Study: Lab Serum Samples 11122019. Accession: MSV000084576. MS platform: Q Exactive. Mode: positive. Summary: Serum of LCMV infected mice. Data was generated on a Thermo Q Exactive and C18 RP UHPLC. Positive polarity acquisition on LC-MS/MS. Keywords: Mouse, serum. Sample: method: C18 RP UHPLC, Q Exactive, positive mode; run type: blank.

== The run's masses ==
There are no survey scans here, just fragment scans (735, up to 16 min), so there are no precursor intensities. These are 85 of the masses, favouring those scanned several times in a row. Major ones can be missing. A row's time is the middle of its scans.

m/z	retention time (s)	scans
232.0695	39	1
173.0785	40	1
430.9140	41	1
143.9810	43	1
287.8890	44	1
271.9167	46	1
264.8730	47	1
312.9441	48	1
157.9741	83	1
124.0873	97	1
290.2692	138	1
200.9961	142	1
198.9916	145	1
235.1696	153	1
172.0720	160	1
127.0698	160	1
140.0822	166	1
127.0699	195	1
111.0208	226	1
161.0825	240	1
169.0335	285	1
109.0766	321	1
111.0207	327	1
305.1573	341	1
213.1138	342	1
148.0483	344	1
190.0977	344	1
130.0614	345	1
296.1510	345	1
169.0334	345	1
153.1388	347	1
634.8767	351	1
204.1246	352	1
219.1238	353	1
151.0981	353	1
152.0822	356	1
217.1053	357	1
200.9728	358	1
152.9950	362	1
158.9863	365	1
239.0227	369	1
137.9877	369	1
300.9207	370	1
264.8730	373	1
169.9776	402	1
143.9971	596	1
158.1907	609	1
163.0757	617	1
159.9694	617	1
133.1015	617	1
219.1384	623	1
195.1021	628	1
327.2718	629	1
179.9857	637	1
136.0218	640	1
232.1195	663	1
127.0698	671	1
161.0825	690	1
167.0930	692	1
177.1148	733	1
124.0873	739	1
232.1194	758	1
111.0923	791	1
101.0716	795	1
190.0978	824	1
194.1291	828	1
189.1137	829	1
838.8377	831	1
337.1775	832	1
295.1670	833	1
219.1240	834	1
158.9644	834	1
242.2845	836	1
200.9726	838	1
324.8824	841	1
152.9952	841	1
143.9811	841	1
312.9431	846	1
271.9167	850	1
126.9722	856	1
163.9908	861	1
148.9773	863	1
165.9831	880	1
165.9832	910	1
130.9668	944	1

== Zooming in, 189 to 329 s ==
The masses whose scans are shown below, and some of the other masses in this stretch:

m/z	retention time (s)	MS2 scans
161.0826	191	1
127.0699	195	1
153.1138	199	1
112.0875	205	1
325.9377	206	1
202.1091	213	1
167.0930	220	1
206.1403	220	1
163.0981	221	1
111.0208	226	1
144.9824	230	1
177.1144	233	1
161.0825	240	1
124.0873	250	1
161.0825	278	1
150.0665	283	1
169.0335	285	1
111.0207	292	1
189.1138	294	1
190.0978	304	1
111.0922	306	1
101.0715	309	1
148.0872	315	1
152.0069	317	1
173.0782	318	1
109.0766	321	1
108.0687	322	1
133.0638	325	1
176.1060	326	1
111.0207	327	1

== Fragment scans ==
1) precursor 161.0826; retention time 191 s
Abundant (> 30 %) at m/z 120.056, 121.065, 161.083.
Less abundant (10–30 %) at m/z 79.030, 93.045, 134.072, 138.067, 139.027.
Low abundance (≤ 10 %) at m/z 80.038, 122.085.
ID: The ion is C8H9N4+. Confidence 1.00.
Peak assignments:
- 79.030 C4H3N2+
- 93.045 C5H5N2+
- 120.056 C6H6N3+
- 121.065 C6H7N3+•
- 134.072 C7H8N3+
- 161.083 precursor

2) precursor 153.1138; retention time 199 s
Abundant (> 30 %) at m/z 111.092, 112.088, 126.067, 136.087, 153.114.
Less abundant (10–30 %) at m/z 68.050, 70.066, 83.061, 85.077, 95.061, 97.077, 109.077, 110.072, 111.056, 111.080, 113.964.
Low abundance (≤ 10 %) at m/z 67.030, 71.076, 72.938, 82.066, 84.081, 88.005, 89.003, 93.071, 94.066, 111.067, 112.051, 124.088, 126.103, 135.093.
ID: The ion is C7H13N4+. Confidence 1.00.
Peak assignments:
- 67.030 C3H3N2+
- 68.050 C4H6N+
- 70.066 C4H8N+
- 82.066 C5H8N+
- 83.061 C4H7N2+
- 84.081 C5H10N+
- 85.077 C4H9N2+
- 94.066 C6H8N+
- 95.061 C5H7N2+
- 97.077 C5H9N2+
- 109.077 C6H9N2+
- 110.072 C5H8N3+
- 111.067 C4H7N4+
- 111.092 C6H11N2+
- 112.088 C5H10N3+
- 124.088 C6H10N3+
- 126.103 C6H12N3+
- 136.087 C7H10N3+
- 153.114 precursor

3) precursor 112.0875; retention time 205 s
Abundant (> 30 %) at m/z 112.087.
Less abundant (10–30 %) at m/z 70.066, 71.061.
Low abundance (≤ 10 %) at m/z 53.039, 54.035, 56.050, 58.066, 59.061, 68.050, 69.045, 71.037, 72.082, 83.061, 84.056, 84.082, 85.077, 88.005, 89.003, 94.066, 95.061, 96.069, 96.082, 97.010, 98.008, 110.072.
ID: The ion is C5H10N3+. Confidence 1.00.
Peak assignments:
- 54.035 C3H4N+
- 56.050 C3H6N+
- 58.066 C3H8N+
- 59.061 C2H7N2+
- 68.050 C4H6N+
- 69.045 C3H5N2+
- 70.066 C4H8N+
- 71.061 C3H7N2+
- 83.061 C4H7N2+
- 85.077 C4H9N2+
- 95.061 C5H7N2+
- 112.087 precursor

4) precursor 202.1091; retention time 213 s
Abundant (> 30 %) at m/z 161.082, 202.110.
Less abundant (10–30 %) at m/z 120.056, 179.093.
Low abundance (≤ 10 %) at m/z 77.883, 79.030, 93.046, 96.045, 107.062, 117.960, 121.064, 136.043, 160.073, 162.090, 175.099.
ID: The ion is C10H12N5+. Confidence 0.99.
Peak assignments:
- 93.046 C5H5N2+
- 107.062 C6H7N2+
- 120.056 C6H6N3+
- 161.082 C8H9N4+
- 175.099 C9H11N4+
- 202.110 precursor

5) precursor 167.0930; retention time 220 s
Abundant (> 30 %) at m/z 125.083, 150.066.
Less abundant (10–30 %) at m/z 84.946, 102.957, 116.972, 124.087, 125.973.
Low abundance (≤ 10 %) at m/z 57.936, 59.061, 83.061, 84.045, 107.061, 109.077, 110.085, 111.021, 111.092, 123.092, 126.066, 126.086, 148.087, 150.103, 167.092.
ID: The ion is C7H11N4O+. Confidence 0.95.
Ranked candidates for C7H10N4O [M+H]+:
- CC(=O)Nc1nc(C)nc(C)n1 (in silico): 9%
- N-(4-amino-2-methylpyrimidin-5-yl)acetamide, CC(=O)Nc1cnc(C)nc1N: 5%
- N-(2-amino-6-methylpyrimidin-4-yl)acetamide, CC(=O)Nc1cc(C)nc(N)n1: 5%
- something else: 81%
Peak assignments:
- 84.045 C4H6NO+
- 109.077 C6H9N2+
- 124.087 C6H10N3+
- 125.083 C5H9N4+
- 126.066 C5H8N3O+
- 150.066 C7H8N3O+
- 167.092 precursor

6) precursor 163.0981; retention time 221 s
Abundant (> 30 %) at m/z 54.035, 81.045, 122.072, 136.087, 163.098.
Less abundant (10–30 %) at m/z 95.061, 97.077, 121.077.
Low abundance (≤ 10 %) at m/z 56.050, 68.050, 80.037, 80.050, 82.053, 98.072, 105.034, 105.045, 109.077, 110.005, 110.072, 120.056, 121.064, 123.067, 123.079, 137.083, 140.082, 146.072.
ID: The ion is C8H11N4+. Confidence 1.00.
Peak assignments:
- 54.035 C3H4N+
- 81.045 C4H5N2+
- 95.061 C5H7N2+
- 97.077 C5H9N2+
- 120.056 C6H6N3+
- 121.077 C7H9N2+
- 122.072 C6H8N3+
- 123.067 C5H7N4+
- 136.087 C7H10N3+
- 146.072 C8H8N3+
- 163.098 precursor

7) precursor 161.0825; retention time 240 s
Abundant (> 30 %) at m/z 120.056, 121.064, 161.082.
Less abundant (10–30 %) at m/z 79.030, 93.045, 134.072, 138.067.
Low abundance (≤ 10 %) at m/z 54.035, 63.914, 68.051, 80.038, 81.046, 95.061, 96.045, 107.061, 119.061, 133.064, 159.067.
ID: The ion is C8H9N4+. Confidence 1.00.
Peak assignments:
- 68.051 C4H6N+
- 79.030 C4H3N2+
- 81.046 C4H5N2+
- 93.045 C5H5N2+
- 95.061 C5H7N2+
- 107.061 C6H7N2+
- 119.061 C7H7N2+
- 120.056 C6H6N3+
- 121.064 C6H7N3+•
- 134.072 C7H8N3+
- 161.082 precursor

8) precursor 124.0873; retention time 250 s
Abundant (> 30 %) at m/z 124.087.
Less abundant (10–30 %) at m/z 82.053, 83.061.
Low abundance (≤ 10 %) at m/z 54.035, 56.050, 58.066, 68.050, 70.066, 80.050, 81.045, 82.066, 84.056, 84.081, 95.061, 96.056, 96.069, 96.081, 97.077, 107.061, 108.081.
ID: The ion is C6H10N3+. Confidence 1.00.
Peak assignments:
- 54.035 C3H4N+
- 56.050 C3H6N+
- 58.066 C3H8N+
- 68.050 C4H6N+
- 70.066 C4H8N+
- 80.050 C5H6N+
- 81.045 C4H5N2+
- 82.066 C5H8N+
- 83.061 C4H7N2+
- 84.081 C5H10N+
- 95.061 C5H7N2+
- 96.056 C4H6N3+
- 97.077 C5H9N2+
- 107.061 C6H7N2+
- 124.087 precursor

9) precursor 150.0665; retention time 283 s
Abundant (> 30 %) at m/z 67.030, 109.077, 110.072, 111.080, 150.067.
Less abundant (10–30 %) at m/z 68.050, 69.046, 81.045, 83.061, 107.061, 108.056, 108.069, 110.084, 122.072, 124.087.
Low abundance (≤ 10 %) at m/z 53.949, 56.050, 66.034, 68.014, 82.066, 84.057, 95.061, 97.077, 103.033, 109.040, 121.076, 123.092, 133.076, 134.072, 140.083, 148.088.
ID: The ion is C7H8N3O+. Confidence 0.96.
Peak assignments:
- 56.050 C3H6N+
- 66.034 C4H4N+
- 67.030 C3H3N2+
- 68.014 C3H2NO+
- 68.050 C4H6N+
- 69.046 C3H5N2+
- 81.045 C4H5N2+
- 82.066 C5H8N+
- 83.061 C4H7N2+
- 84.057 C3H6N3+
- 95.061 C5H7N2+
- 107.061 C6H7N2+
- 108.056 C5H6N3+
- 108.069 C6H8N2+•
- 109.040 C5H5N2O+
- 122.072 C6H8N3+
- 150.067 precursor

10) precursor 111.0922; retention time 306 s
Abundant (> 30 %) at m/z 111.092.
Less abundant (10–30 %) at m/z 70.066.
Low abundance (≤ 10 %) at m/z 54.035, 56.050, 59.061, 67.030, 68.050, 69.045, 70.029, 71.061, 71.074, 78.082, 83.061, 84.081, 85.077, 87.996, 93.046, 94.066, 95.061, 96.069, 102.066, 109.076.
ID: The ion is C6H11N2+. Confidence 1.00.
Peak assignments:
- 56.050 C3H6N+
- 59.061 C2H7N2+
- 67.030 C3H3N2+
- 68.050 C4H6N+
- 69.045 C3H5N2+
- 70.066 C4H8N+
- 71.061 C3H7N2+
- 83.061 C4H7N2+
- 84.081 C5H10N+
- 85.077 C4H9N2+
- 94.066 C6H8N+
- 95.061 C5H7N2+
- 111.092 precursor

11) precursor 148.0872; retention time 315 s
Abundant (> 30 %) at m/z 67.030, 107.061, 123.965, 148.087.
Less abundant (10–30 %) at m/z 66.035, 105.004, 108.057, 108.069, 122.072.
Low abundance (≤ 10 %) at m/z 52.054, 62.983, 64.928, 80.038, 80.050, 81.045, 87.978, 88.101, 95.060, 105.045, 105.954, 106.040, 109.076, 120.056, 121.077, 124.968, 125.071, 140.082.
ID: The ion is C8H10N3+. Confidence 0.93.
Peak assignments:
- 66.035 C4H4N+
- 67.030 C3H3N2+
- 80.050 C5H6N+
- 81.045 C4H5N2+
- 95.060 C5H7N2+
- 105.045 C6H5N2+
- 106.040 C5H4N3+
- 107.061 C6H7N2+
- 108.057 C5H6N3+
- 108.069 C6H8N2+•
- 109.076 C6H9N2+
- 120.056 C6H6N3+
- 121.077 C7H9N2+
- 122.072 C6H8N3+
- 148.087 precursor

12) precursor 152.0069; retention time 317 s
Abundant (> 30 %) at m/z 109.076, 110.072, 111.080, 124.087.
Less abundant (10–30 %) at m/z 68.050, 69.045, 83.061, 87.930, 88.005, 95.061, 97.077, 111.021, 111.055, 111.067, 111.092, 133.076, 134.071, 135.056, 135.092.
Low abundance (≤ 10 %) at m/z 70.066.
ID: Unassigned.

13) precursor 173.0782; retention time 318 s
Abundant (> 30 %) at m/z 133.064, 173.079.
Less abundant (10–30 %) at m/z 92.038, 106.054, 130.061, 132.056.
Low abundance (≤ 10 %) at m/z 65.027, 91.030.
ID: Not annotated.

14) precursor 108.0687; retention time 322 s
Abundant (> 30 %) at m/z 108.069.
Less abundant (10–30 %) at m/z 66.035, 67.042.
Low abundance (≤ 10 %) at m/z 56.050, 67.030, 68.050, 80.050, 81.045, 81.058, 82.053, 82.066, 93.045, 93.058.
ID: Losses from the precursor: HCN to 81.058. Small ions: 93.045 C5H5N2+, 81.045 C4H5N2+, 80.050 C5H6N+, 68.050 C4H6N+, 67.030 C3H3N2+, 66.035 C4H4N+.

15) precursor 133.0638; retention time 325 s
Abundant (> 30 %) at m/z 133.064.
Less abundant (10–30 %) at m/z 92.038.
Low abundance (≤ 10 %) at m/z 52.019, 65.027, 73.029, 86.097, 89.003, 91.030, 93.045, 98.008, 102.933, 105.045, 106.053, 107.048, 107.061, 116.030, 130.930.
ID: Losses from the precursor: HCN to 106.053. Small ions: 105.045 C6H5N2+, 93.045 C5H5N2+, 91.030 C5H3N2+.

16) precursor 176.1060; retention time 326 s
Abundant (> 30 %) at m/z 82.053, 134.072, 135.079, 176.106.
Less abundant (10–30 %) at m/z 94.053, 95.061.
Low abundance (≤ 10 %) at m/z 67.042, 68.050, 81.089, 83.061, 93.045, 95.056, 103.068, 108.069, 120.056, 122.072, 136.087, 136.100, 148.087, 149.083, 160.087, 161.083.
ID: Small ions: 161.083 C8H9N4+, 148.087 C8H10N3+, 134.072 C7H8N3+, 122.072 C6H8N3+, 120.056 C6H6N3+, 68.050 C4H6N+.

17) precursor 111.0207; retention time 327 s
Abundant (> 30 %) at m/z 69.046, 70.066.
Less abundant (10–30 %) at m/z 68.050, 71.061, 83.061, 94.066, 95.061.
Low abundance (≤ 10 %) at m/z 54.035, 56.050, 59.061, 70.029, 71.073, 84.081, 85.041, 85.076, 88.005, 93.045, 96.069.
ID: No confident match or formula.

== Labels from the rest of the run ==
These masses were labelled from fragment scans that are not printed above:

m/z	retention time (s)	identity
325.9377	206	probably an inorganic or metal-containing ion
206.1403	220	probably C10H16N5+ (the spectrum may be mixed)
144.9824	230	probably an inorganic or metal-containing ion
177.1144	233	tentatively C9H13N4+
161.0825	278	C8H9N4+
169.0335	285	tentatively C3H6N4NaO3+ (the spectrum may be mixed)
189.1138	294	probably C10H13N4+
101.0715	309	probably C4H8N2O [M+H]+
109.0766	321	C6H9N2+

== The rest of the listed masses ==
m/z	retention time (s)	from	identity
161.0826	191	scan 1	C8H9N4+
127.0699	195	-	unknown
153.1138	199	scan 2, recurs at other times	C7H13N4+ (perhaps background, or a peak's tail)
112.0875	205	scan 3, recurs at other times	C5H10N3+ (perhaps background, or a peak's tail)
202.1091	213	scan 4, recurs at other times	C10H12N5+ (perhaps background, or a peak's tail)
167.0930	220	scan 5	C7H11N4O+
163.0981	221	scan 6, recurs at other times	C8H11N4+ (perhaps background, or a peak's tail)
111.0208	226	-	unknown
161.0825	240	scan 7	C8H9N4+
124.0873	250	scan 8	C6H10N3+
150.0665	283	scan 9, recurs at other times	C7H8N3O+ (perhaps background, or a peak's tail)
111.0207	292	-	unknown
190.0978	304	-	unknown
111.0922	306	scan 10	C6H11N2+
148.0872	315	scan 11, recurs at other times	C8H10N3+ (perhaps background, or a peak's tail)
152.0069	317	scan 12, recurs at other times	unknown (perhaps background, or a peak's tail)
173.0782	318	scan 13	unknown
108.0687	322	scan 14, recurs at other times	unknown (perhaps background, or a peak's tail)
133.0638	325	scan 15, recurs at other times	unknown (perhaps background, or a peak's tail)
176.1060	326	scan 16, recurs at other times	unknown (perhaps background, or a peak's tail)
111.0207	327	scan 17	unknown